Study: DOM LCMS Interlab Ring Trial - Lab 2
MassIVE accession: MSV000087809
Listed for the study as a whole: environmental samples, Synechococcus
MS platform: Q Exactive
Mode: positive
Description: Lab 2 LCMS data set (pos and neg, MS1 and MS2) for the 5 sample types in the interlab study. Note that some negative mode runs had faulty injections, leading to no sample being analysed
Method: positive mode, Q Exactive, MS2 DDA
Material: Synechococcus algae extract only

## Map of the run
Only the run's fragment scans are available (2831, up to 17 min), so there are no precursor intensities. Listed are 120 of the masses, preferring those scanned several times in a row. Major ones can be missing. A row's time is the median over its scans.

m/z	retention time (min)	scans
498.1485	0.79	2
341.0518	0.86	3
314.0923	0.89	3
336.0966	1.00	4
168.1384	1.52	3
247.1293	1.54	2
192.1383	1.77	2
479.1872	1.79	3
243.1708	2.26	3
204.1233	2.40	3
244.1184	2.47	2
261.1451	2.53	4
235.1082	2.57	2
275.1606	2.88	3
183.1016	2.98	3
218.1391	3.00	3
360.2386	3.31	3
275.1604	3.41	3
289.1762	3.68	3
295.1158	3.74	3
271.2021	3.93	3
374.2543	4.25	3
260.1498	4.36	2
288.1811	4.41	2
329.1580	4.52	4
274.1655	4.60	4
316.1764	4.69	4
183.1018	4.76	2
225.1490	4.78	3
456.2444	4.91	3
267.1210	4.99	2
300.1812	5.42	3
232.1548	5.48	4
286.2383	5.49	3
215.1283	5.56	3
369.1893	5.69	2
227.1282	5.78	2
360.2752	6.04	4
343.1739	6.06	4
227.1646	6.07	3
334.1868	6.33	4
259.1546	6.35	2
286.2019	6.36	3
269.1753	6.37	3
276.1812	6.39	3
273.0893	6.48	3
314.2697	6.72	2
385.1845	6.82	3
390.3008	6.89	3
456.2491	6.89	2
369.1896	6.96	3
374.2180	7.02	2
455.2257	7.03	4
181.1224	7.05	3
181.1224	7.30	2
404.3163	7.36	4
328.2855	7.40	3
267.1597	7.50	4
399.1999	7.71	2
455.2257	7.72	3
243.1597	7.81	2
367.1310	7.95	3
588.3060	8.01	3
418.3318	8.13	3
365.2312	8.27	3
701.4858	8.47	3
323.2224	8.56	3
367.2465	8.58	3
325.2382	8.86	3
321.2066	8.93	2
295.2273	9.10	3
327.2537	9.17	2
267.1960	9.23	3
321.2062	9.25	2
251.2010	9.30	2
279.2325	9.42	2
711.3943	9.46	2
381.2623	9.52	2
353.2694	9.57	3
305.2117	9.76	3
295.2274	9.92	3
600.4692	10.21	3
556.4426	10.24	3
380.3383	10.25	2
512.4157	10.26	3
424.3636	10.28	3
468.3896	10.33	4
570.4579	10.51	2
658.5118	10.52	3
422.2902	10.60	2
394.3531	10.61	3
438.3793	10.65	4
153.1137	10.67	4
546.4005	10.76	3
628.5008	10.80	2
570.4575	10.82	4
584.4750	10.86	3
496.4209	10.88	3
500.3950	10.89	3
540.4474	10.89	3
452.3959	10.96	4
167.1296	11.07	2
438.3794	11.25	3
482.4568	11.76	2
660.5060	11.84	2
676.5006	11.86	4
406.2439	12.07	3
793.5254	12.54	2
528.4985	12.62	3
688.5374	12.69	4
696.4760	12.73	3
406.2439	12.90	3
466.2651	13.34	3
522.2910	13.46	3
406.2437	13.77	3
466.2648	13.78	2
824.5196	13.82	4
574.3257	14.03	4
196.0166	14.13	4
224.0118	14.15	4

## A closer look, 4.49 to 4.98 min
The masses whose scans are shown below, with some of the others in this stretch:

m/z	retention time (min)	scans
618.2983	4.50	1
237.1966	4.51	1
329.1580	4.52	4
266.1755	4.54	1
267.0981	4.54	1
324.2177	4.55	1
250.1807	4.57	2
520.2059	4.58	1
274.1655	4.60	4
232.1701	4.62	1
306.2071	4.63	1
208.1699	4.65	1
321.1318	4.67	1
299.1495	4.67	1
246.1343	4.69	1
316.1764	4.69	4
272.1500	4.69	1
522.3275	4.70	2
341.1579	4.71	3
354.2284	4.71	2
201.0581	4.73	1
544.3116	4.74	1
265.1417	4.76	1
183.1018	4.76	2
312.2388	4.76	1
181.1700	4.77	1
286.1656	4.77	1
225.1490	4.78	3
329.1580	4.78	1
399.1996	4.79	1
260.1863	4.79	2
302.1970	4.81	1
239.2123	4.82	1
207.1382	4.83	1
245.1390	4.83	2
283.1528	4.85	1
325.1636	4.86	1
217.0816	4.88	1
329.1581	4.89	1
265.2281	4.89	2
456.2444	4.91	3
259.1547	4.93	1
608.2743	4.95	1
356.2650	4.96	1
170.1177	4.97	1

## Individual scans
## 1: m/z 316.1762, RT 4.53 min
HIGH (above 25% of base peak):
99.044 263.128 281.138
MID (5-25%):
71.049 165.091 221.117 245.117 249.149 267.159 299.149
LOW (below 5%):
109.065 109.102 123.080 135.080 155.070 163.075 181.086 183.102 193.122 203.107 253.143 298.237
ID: Ion C15H26NO6+, likely [M+NH4]+ of C15H22O6; structure open.
Peak assignments:
m/z 71.049 C4H7O+
m/z 99.044 C5H7O2+
m/z 109.065 C7H9O+
m/z 155.070 C8H11O3+
m/z 163.075 C10H11O2+
m/z 165.091 C10H13O2+
m/z 203.107 C13H15O2+
m/z 221.117 C13H17O3+
m/z 245.117 C15H17O3+
m/z 263.128 C15H19O4+ (2 H2O + NH3 lost)
m/z 281.138 C15H21O5+ (H2O + NH3 lost)
m/z 299.149 C15H23O6+ (NH3 lost)

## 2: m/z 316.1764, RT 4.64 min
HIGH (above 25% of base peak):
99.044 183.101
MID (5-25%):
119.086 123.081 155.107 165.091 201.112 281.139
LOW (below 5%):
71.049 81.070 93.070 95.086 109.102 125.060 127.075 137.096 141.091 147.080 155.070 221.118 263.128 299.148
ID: The ion is C15H26NO6+.
Peak assignments:
m/z 99.044 C5H7O2+
m/z 119.086 C9H11+
m/z 147.080 C10H11O+
m/z 155.107 C9H15O2+
m/z 165.091 C10H13O2+
m/z 183.101 C10H15O3+
m/z 201.112 C10H17O4+
m/z 263.128 C15H19O4+ (2 H2O + NH3 lost)
m/z 281.139 C15H21O5+ (H2O + NH3 lost)

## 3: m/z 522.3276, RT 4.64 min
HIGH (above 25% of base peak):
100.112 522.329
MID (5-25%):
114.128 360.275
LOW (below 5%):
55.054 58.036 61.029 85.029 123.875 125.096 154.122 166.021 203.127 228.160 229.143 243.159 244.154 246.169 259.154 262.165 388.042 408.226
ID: Precursor loses C6H10O5 to 360.275. Ranked ion formulas (unconfirmed): C25H48NO10+, score 0.74; C29H48NO5S+, score 0.12. If C25H48NO10+: assigned product ions: 360.275 C19H38NO5+, 243.159 C13H23O4+. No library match.

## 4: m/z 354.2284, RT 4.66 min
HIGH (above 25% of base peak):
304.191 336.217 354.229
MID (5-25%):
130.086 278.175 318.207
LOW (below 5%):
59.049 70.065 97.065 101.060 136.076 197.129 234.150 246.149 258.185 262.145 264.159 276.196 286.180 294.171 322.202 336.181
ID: Ion C19H32NO5+, likely [M+H]+ of C19H31NO5; structure open.
Peak assignments:
m/z 70.065 C4H8N+
m/z 130.086 C6H12NO2+
m/z 276.196 C17H26NO2+ (C2H6O3 lost)
m/z 278.175 C16H24NO3+ (C3H8O2 lost)
m/z 286.180 C18H24NO2+
m/z 294.171 C16H24NO4+ (C3H8O lost)
m/z 304.191 C18H26NO3+
m/z 318.207 C19H28NO3+ (2 H2O lost)
m/z 336.217 C19H30NO4+ (H2O lost)
m/z 354.229 C19H32NO5+ (precursor)

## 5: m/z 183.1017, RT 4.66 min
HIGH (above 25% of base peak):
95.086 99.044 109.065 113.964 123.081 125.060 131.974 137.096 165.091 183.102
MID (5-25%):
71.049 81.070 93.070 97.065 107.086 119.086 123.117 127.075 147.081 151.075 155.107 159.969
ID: Ion C10H15O3+, likely [M+H]+ of C10H14O3; structure open.
Peak assignments:
m/z 71.049 C4H7O+
m/z 81.070 C6H9+
m/z 93.070 C7H9+ (C3H6O3 lost)
m/z 95.086 C7H11+ (C3H4O3 lost)
m/z 97.065 C6H9O+ (C4H6O2 lost)
m/z 99.044 C5H7O2+ (C5H8O lost)
m/z 107.086 C8H11+ (C2H4O3 lost)
m/z 109.065 C7H9O+ (C3H6O2 lost)
m/z 119.086 C9H11+ (CH2O2 + H2O lost)
m/z 125.060 C7H9O2+ (C3H6O lost)
m/z 127.075 C7H11O2+ (C3H4O lost)
m/z 147.081 C10H11O+ (2 H2O lost)
m/z 151.075 C9H11O2+ (CH4O lost)
m/z 155.107 C9H15O2+ (CO lost)
m/z 165.091 C10H13O2+ (H2O lost)
m/z 183.102 C10H15O3+ (precursor)

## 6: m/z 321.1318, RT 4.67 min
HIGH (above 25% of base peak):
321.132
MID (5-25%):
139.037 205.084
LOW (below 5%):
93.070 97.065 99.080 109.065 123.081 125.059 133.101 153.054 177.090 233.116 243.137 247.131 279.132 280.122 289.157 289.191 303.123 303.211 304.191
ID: Elutes with scan 1, and together they fit one molecule, C15H22O6, as [M+NH4]+ there and [M+Na]+ here. That would make the ion C15H22NaO6+.
Peak assignments:
m/z 93.070 C7H9+
m/z 97.065 C6H9O+
m/z 99.080 C6H11O+
m/z 109.065 C7H9O+
m/z 125.059 C7H9O2+
m/z 133.101 C10H13+
m/z 139.037 C5H8NaO3+
m/z 205.084 C10H14NaO3+
m/z 233.116 C12H18NaO3+ (C3H4O3 lost)
m/z 243.137 C14H20NaO2+ (CH2O4 lost)
m/z 247.131 C13H20NaO3+ (C2H2O3 lost)
m/z 321.132 C15H22NaO6+ (precursor)

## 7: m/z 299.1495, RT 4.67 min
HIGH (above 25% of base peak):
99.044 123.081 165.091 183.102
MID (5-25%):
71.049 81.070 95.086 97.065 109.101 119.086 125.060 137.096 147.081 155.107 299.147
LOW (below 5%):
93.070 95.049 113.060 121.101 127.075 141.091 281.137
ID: Comes out with scan 1, and the two masses fit one molecule, C15H22O6, as [M+NH4]+ there and [M+H]+ here. So this ion is probably C15H23O6+.
Peak assignments:
m/z 71.049 C4H7O+
m/z 81.070 C6H9+
m/z 95.086 C7H11+
m/z 97.065 C6H9O+
m/z 99.044 C5H7O2+
m/z 109.101 C8H13+
m/z 119.086 C9H11+
m/z 125.060 C7H9O2+
m/z 127.075 C7H11O2+
m/z 147.081 C10H11O+
m/z 155.107 C9H15O2+
m/z 165.091 C10H13O2+
m/z 183.102 C10H15O3+
m/z 299.147 C15H23O6+ (precursor)

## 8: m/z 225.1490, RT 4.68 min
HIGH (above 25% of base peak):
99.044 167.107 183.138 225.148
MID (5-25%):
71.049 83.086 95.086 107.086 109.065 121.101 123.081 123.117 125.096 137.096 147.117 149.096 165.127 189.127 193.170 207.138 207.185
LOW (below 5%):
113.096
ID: The ion is C13H21O3+.
Peak assignments:
m/z 71.049 C4H7O+
m/z 83.086 C6H11+
m/z 95.086 C7H11+
m/z 99.044 C5H7O2+
m/z 107.086 C8H11+
m/z 109.065 C7H9O+
m/z 113.096 C7H13O+
m/z 123.117 C9H15+
m/z 147.117 C11H15+ (C2H6O3 lost)
m/z 149.096 C10H13O+ (C3H8O2 lost)
m/z 165.127 C11H17O+ (C2H4O2 lost)
m/z 167.107 C10H15O2+ (C3H6O lost)
m/z 183.138 C11H19O2+ (C2H2O lost)
m/z 189.127 C13H17O+ (2 H2O lost)
m/z 207.138 C13H19O2+ (H2O lost)
m/z 225.148 C13H21O3+ (precursor)

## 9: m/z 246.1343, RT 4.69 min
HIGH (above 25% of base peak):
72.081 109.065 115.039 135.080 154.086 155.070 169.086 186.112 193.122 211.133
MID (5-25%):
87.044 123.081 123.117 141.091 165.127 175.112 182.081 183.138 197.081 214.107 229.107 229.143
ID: Ion C11H20NO5+, likely [M+H]+ of C11H19NO5; structure open. Class: Carboxylic acids and derivatives.
Peak assignments:
m/z 72.081 C4H10N+
m/z 87.044 C4H7O2+
m/z 109.065 C7H9O+
m/z 115.039 C5H7O3+
m/z 123.117 C9H15+
m/z 135.080 C9H11O+
m/z 141.091 C8H13O2+
m/z 154.086 C8H12NO2+ (C3H8O3 lost)
m/z 155.070 C8H11O3+ (C3H9NO2 lost)
m/z 169.086 C9H13O3+ (C2H7NO2 lost)
m/z 182.081 C9H12NO3+
m/z 186.112 C9H16NO3+ (C2H4O2 lost)
m/z 197.081 C10H13O4+
m/z 214.107 C10H16NO4+ (CH4O lost)
m/z 229.107 C11H17O5+ (NH3 lost)

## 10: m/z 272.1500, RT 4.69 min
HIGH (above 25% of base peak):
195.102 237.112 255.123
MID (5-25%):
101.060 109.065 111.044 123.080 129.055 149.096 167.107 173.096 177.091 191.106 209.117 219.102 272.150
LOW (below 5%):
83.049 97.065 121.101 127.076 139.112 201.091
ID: The ion is C13H22NO5+.
Peak assignments:
m/z 101.060 C5H9O2+
m/z 109.065 C7H9O+
m/z 111.044 C6H7O2+
m/z 127.076 C7H11O2+
m/z 129.055 C6H9O3+
m/z 149.096 C10H13O+
m/z 167.107 C10H15O2+
m/z 173.096 C12H13O+
m/z 177.091 C11H13O2+
m/z 191.106 C12H15O2+
m/z 195.102 C11H15O3+ (C2H7NO2 lost)
m/z 209.117 C12H17O3+ (CH5NO2 lost)
m/z 219.102 C13H15O3+ (2 H2O + NH3 lost)
m/z 237.112 C13H17O4+ (H2O + NH3 lost)
m/z 255.123 C13H19O5+ (NH3 lost)
m/z 272.150 C13H22NO5+ (precursor)

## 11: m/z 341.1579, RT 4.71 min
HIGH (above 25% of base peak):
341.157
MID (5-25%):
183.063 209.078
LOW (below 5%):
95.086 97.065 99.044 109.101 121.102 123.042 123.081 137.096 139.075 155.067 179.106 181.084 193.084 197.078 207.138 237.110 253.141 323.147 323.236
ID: Tentative composition C15H26NaO7+.
Peak assignments:
m/z 95.086 C7H11+
m/z 97.065 C6H9O+
m/z 99.044 C5H7O2+
m/z 109.101 C8H13+
m/z 123.042 C5H8NaO2+
m/z 139.075 C8H11O2+
m/z 155.067 C6H12NaO3+
m/z 181.084 C8H14NaO3+
m/z 183.063 C7H12NaO4+
m/z 193.084 C9H14NaO3+
m/z 197.078 C8H14NaO4+
m/z 207.138 C13H19O2+
m/z 209.078 C9H14NaO4+
m/z 237.110 C11H18NaO4+
m/z 253.141 C12H22NaO4+ (C3H4O3 lost)
m/z 323.147 C15H24NaO6+ (H2O lost)
m/z 341.157 C15H26NaO7+ (precursor)

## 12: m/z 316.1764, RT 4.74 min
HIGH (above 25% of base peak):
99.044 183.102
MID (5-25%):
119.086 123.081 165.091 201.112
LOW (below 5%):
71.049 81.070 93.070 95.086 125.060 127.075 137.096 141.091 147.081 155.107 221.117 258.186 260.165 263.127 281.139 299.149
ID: The ion is C15H26NO6+.
Peak assignments:
m/z 99.044 C5H7O2+
m/z 119.086 C9H11+
m/z 165.091 C10H13O2+
m/z 183.102 C10H15O3+
m/z 201.112 C10H17O4+

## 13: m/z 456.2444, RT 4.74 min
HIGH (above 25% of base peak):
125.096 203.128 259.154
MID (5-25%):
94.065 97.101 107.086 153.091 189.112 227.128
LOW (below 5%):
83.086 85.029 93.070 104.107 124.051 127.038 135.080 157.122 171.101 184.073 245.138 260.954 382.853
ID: Ion C19H38NO11+, likely [M+NH4]+ of C19H34O11; structure open. Class: Glycerolipids.
Peak assignments:
m/z 83.086 C6H11+
m/z 97.101 C7H13+
m/z 107.086 C8H11+
m/z 135.080 C9H11O+
m/z 153.091 C9H13O2+
m/z 157.122 C9H17O2+
m/z 189.112 C9H17O4+
m/z 203.128 C10H19O4+
m/z 227.128 C12H19O4+
m/z 259.154 C13H23O5+

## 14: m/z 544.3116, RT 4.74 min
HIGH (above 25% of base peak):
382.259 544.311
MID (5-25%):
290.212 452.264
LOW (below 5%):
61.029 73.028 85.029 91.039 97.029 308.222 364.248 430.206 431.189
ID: Tentative composition C27H46NO10+.
Peak assignments:
m/z 73.028 C3H5O2+
m/z 91.039 C3H7O3+
m/z 290.212 C18H28NO2+
m/z 382.259 C21H36NO5+
m/z 452.264 C24H38NO7+ (C3H8O3 lost)
m/z 544.311 C27H46NO10+ (precursor)

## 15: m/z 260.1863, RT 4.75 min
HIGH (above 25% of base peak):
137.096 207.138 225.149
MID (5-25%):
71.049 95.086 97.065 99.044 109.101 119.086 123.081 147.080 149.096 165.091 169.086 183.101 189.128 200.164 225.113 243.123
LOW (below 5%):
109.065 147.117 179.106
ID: Ion C13H26NO4+, likely [M+NH4]+ of C13H22O4; structure open.
Peak assignments:
m/z 71.049 C4H7O+
m/z 95.086 C7H11+
m/z 97.065 C6H9O+
m/z 99.044 C5H7O2+
m/z 109.065 C7H9O+
m/z 109.101 C8H13+
m/z 119.086 C9H11+
m/z 147.080 C10H11O+
m/z 147.117 C11H15+
m/z 149.096 C10H13O+
m/z 165.091 C10H13O2+
m/z 179.106 C11H15O2+
m/z 183.101 C10H15O3+
m/z 189.128 C13H17O+
m/z 200.164 C11H22NO2+ (C2H4O2 lost)
m/z 207.138 C13H19O2+ (2 H2O + NH3 lost)
m/z 225.149 C13H21O3+ (H2O + NH3 lost)

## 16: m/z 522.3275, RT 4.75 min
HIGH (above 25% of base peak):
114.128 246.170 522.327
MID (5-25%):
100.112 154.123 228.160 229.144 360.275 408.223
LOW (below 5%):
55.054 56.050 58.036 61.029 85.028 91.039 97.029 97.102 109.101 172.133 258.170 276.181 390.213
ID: Tentative composition C25H48NO10+.
Peak assignments:
m/z 100.112 C6H14N+
m/z 109.101 C8H13+
m/z 114.128 C7H16N+
m/z 154.123 C9H16NO+
m/z 228.160 C12H22NO3+
m/z 229.144 C12H21O4+
m/z 246.170 C12H24NO4+
m/z 360.275 C19H38NO5+
m/z 408.223 C18H34NO9+
m/z 522.327 C25H48NO10+ (precursor)

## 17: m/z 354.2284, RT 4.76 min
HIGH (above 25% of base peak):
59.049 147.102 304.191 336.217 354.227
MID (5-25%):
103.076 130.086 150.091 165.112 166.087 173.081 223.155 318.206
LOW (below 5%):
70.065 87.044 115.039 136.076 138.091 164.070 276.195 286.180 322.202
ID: The ion is C19H32NO5+.
Peak assignments:
m/z 59.049 C3H7O+
m/z 70.065 C4H8N+
m/z 87.044 C4H7O2+
m/z 103.076 C5H11O2+
m/z 115.039 C5H7O3+
m/z 130.086 C6H12NO2+
m/z 136.076 C8H10NO+
m/z 138.091 C8H12NO+
m/z 147.102 C7H15O3+
m/z 150.091 C9H12NO+
m/z 164.070 C9H10NO2+
m/z 165.112 C7H17O4+
m/z 166.087 C9H12NO2+
m/z 173.081 C8H13O4+
m/z 223.155 C10H23O5+
m/z 286.180 C18H24NO2+
m/z 304.191 C18H26NO3+
m/z 318.206 C19H28NO3+ (2 H2O lost)
m/z 322.202 C18H28NO4+ (CH4O lost)
m/z 336.217 C19H30NO4+ (H2O lost)
m/z 354.227 C19H32NO5+ (precursor)

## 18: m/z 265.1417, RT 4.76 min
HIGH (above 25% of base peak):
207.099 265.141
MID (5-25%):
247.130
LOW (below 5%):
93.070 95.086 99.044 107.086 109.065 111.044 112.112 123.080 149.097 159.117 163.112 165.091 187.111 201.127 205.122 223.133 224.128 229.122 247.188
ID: Ion C13H22NaO4+, likely [M+Na]+ of C13H22O4; structure open.
Peak assignments:
m/z 93.070 C7H9+
m/z 95.086 C7H11+
m/z 99.044 C5H7O2+
m/z 107.086 C8H11+
m/z 109.065 C7H9O+
m/z 111.044 C6H7O2+
m/z 149.097 C10H13O+
m/z 159.117 C12H15+
m/z 163.112 C11H15O+
m/z 165.091 C10H13O2+
m/z 187.111 C13H15O+
m/z 205.122 C13H17O2+
m/z 207.099 C10H16NaO3+ (C3H6O lost)
m/z 223.133 C13H19O3+
m/z 247.130 C13H20NaO3+ (H2O lost)
m/z 265.141 C13H22NaO4+ (precursor)

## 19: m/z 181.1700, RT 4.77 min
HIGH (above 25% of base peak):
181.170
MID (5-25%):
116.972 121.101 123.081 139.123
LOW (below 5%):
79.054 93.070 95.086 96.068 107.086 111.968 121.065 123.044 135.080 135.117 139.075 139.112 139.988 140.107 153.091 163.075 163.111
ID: Precursor loses C3H6 to 139.123. By mass alone: 139.123 C8H15N2+, 135.117 C10H15+, 107.086 C8H11+, 95.086 C7H11+, 93.070 C7H9+, 79.054 C6H7+. Formula: undetermined. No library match.

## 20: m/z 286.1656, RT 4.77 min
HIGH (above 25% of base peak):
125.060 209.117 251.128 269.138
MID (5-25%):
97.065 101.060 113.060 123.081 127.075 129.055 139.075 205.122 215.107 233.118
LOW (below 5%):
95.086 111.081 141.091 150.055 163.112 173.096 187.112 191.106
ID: The ion is C14H24NO5+.
Peak assignments:
m/z 97.065 C6H9O+
m/z 101.060 C5H9O2+
m/z 111.081 C7H11O+
m/z 113.060 C6H9O2+
m/z 125.060 C7H9O2+
m/z 127.075 C7H11O2+
m/z 129.055 C6H9O3+
m/z 139.075 C8H11O2+
m/z 141.091 C8H13O2+
m/z 163.112 C11H15O+
m/z 187.112 C13H15O+
m/z 205.122 C13H17O2+
m/z 209.117 C12H17O3+ (C2H7NO2 lost)
m/z 215.107 C14H15O2+
m/z 233.118 C14H17O3+ (2 H2O + NH3 lost)
m/z 251.128 C14H19O4+ (H2O + NH3 lost)
m/z 269.138 C14H21O5+ (NH3 lost)

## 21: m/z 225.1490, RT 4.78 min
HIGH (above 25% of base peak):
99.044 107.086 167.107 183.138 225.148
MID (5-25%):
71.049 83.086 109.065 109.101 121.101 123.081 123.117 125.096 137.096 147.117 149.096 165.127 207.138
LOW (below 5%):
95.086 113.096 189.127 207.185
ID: The ion is C13H21O3+.
Peak assignments:
m/z 71.049 C4H7O+
m/z 83.086 C6H11+
m/z 95.086 C7H11+
m/z 99.044 C5H7O2+
m/z 107.086 C8H11+
m/z 109.065 C7H9O+
m/z 109.101 C8H13+
m/z 113.096 C7H13O+
m/z 123.117 C9H15+
m/z 147.117 C11H15+ (C2H6O3 lost)
m/z 149.096 C10H13O+ (C3H8O2 lost)
m/z 165.127 C11H17O+ (C2H4O2 lost)
m/z 167.107 C10H15O2+ (C3H6O lost)
m/z 183.138 C11H19O2+ (C2H2O lost)
m/z 189.127 C13H17O+ (2 H2O lost)
m/z 207.138 C13H19O2+ (H2O lost)
m/z 225.148 C13H21O3+ (precursor)

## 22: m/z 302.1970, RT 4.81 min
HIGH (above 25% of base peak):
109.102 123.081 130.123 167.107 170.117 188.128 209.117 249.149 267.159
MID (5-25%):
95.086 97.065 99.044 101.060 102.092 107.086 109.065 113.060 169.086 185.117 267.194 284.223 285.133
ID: The ion is C15H28NO5+.
Peak assignments:
m/z 95.086 C7H11+
m/z 97.065 C6H9O+
m/z 99.044 C5H7O2+
m/z 101.060 C5H9O2+
m/z 107.086 C8H11+
m/z 109.065 C7H9O+
m/z 109.102 C8H13+
m/z 113.060 C6H9O2+
m/z 167.107 C10H15O2+
m/z 169.086 C9H13O3+
m/z 170.117 C9H16NO2+
m/z 185.117 C10H17O3+
m/z 188.128 C9H18NO3+
m/z 209.117 C12H17O3+
m/z 249.149 C15H21O3+ (2 H2O + NH3 lost)
m/z 267.159 C15H23O4+ (H2O + NH3 lost)

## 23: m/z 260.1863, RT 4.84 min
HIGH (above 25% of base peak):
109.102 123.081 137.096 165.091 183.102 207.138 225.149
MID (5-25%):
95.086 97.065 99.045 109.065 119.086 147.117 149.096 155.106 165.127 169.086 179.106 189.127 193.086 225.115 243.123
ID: Ion C13H26NO4+, likely [M+NH4]+ of C13H22O4; structure open.
Peak assignments:
m/z 95.086 C7H11+
m/z 97.065 C6H9O+
m/z 99.045 C5H7O2+
m/z 109.065 C7H9O+
m/z 109.102 C8H13+
m/z 119.086 C9H11+
m/z 147.117 C11H15+
m/z 149.096 C10H13O+
m/z 155.106 C9H15O2+
m/z 165.091 C10H13O2+
m/z 165.127 C11H17O+
m/z 179.106 C11H15O2+
m/z 183.102 C10H15O3+
m/z 189.127 C13H17O+
m/z 207.138 C13H19O2+ (2 H2O + NH3 lost)
m/z 225.149 C13H21O3+ (H2O + NH3 lost)

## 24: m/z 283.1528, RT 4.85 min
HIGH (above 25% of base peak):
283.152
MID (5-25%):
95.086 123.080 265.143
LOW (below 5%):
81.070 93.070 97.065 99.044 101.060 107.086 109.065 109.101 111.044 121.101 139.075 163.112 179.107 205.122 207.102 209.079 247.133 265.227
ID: Precursor loses H2O to 265.143. By mass alone: 163.112 C11H15O+, 111.044 C6H7O2+, 109.101 C8H13+, 109.065 C7H9O+, 107.086 C8H11+, 101.060 C5H9O2+, 99.044 C5H7O2+, 97.065 C6H9O+, 95.086 C7H11+, 93.070 C7H9+, 81.070 C6H9+. Formula: undetermined. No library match.

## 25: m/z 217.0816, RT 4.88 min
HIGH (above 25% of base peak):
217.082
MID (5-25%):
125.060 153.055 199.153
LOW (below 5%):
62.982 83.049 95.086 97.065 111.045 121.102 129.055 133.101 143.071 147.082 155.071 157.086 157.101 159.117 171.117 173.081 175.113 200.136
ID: By mass alone: 143.071 C7H11O3+, 133.101 C10H13+, 129.055 C6H9O3+, 125.060 C7H9O2+, 111.045 C6H7O2+, 83.049 C5H7O+. Formula: undetermined. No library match.

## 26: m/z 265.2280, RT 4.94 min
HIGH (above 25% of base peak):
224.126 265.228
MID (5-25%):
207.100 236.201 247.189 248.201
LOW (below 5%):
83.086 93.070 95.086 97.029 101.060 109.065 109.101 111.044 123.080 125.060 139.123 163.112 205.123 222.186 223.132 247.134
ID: The ion is C16H29N2O+. A better scan would help confirm this.

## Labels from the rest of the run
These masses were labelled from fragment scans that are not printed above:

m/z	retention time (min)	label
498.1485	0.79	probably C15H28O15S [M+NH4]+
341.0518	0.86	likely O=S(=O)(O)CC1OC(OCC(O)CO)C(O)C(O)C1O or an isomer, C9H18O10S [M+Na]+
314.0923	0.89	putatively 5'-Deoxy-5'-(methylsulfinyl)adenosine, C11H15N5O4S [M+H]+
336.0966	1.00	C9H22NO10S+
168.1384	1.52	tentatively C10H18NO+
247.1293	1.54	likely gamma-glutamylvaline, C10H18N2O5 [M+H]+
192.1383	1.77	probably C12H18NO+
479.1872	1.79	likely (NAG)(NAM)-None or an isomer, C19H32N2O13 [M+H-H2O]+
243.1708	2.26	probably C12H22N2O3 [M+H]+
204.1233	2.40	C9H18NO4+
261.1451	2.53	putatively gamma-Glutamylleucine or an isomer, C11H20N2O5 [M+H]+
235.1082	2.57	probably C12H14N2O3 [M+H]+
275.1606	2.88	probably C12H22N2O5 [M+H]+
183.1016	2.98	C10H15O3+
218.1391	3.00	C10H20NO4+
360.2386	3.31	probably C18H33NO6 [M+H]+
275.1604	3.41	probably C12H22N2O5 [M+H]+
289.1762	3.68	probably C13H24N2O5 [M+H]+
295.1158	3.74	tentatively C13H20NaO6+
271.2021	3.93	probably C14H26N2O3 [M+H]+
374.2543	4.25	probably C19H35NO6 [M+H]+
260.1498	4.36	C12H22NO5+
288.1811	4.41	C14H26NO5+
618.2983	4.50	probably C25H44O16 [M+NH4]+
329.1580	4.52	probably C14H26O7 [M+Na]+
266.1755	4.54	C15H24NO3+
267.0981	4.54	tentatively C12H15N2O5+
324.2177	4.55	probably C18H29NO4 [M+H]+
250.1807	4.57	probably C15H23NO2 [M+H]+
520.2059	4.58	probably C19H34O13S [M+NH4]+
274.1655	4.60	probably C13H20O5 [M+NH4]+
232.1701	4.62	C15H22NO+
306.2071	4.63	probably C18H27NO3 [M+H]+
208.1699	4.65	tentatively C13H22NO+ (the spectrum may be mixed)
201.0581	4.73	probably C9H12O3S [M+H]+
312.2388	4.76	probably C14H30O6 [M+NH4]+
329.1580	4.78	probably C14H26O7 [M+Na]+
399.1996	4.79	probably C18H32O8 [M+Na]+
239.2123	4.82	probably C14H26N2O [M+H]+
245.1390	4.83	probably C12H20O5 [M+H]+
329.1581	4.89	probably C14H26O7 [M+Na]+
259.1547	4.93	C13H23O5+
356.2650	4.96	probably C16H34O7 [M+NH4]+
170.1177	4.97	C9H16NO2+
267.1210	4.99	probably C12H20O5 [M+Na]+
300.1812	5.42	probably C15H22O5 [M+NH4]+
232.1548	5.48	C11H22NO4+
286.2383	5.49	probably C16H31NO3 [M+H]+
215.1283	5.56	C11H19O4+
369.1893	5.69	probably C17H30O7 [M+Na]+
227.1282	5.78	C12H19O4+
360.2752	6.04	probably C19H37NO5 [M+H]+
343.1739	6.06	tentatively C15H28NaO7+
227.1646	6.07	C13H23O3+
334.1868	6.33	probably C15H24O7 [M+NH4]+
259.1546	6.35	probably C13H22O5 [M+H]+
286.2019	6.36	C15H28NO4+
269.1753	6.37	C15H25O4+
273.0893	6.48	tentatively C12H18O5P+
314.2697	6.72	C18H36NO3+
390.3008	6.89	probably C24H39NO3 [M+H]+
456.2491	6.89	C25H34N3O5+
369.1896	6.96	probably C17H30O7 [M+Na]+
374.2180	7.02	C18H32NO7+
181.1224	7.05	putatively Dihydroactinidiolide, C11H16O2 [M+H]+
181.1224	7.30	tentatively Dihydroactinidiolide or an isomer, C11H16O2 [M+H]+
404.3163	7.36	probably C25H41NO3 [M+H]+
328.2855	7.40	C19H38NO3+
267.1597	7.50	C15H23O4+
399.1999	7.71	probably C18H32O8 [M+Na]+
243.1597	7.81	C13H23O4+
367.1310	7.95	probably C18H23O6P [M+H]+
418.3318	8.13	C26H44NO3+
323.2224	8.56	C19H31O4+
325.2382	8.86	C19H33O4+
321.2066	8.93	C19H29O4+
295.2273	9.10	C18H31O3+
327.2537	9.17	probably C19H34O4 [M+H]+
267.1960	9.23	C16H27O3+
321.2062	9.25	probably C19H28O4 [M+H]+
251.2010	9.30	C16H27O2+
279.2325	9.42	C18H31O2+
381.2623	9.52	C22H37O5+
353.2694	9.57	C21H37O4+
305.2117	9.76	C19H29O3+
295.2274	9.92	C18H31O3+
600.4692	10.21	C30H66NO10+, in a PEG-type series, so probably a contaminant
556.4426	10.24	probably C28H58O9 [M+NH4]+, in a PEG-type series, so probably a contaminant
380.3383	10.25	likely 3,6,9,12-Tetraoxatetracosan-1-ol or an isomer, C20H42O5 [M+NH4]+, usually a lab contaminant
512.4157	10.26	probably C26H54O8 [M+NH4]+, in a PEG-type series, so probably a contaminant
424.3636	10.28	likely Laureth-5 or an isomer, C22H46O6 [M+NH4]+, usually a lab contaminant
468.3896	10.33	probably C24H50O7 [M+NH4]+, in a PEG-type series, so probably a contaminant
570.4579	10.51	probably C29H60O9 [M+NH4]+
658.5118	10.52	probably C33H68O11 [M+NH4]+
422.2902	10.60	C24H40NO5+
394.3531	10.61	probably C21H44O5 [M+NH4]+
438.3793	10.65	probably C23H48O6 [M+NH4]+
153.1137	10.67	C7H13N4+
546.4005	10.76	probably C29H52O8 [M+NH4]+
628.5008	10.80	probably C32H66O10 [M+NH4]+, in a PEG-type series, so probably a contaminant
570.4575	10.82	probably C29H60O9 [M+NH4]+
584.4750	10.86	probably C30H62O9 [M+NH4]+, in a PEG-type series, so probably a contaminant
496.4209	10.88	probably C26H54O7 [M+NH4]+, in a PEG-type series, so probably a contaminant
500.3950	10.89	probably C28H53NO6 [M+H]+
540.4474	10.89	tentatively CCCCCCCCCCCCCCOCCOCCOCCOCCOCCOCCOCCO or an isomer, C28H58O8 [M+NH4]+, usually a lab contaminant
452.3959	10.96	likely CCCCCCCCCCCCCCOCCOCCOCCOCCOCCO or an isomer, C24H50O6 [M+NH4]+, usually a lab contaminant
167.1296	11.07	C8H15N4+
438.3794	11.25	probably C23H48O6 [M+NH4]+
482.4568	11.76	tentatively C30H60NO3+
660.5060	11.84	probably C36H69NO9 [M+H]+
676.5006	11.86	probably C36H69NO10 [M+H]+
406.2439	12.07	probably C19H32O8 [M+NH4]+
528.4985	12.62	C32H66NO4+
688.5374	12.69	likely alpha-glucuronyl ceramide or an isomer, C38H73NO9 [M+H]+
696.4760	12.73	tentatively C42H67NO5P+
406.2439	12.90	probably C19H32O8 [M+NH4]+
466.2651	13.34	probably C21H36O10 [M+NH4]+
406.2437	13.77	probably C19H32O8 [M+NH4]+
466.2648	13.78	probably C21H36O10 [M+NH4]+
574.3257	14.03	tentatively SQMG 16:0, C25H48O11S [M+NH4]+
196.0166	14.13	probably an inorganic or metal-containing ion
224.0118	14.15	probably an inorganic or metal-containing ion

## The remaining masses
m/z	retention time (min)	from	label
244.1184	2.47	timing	probably [M+H-NH3]+ of the molecule that gives 261.1451 (putatively gamma-Glutamylleucine or an isomer)
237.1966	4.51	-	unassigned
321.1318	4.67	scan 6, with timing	probably [M+Na]+ of the molecule that gives 299.1495 (C15H22O6)
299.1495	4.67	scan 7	probably C15H22O6 [M+H]+
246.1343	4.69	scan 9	probably C11H19NO5 [M+H]+
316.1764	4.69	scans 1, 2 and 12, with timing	probably [M+NH4]+ of the molecule that gives 299.1495 (C15H22O6)
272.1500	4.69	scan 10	C13H22NO5+
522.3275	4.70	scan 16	tentatively C25H48NO10+
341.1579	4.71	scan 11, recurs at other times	tentatively C15H26NaO7+ (perhaps background, or a peak's tail)
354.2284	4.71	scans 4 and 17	probably C19H31NO5 [M+H]+
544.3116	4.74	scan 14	tentatively C27H46NO10+
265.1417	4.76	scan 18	probably C13H22O4 [M+Na]+
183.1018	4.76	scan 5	probably C10H14O3 [M+H]+
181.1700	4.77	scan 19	unassigned
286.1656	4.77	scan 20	C14H24NO5+
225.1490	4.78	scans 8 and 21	C13H21O3+
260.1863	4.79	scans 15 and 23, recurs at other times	probably C13H22O4 [M+NH4]+ (perhaps background, or a peak's tail)
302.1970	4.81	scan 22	C15H28NO5+
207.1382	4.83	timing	probably [M+H-2H2O]+ of the molecule that gives 265.1417 (C13H22O4)
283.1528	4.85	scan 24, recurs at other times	unassigned (perhaps background, or a peak's tail)
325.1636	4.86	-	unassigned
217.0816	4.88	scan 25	unassigned
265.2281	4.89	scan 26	probably C16H29N2O+
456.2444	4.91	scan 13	probably C19H34O11 [M+NH4]+
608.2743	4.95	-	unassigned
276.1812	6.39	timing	probably [M+NH4]+ of the molecule that gives 259.1546 (C13H22O5)
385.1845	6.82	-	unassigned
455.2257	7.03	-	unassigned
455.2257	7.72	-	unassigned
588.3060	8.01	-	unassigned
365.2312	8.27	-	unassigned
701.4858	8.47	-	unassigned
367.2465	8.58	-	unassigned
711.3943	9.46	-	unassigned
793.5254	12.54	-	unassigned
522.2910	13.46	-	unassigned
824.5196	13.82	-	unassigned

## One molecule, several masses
- At 2.53 min, 2 masses probably come from one molecule, putatively gamma-Glutamylleucine or an isomer (C11H20N2O5): 261.1451 [M+H]+ and 244.1184 [M+H-NH3]+.
- At 4.67 min, 3 masses probably come from one molecule, C15H22O6: 299.1495 [M+H]+, 321.1318 [M+Na]+ and 316.1764 [M+NH4]+.
- At 4.76 min, 2 masses probably come from one molecule, C13H22O4: 265.1417 [M+Na]+ and 207.1382 [M+H-2H2O]+.
- At 6.35 min, 2 masses probably come from one molecule, C13H22O5: 259.1546 [M+H]+ and 276.1812 [M+NH4]+.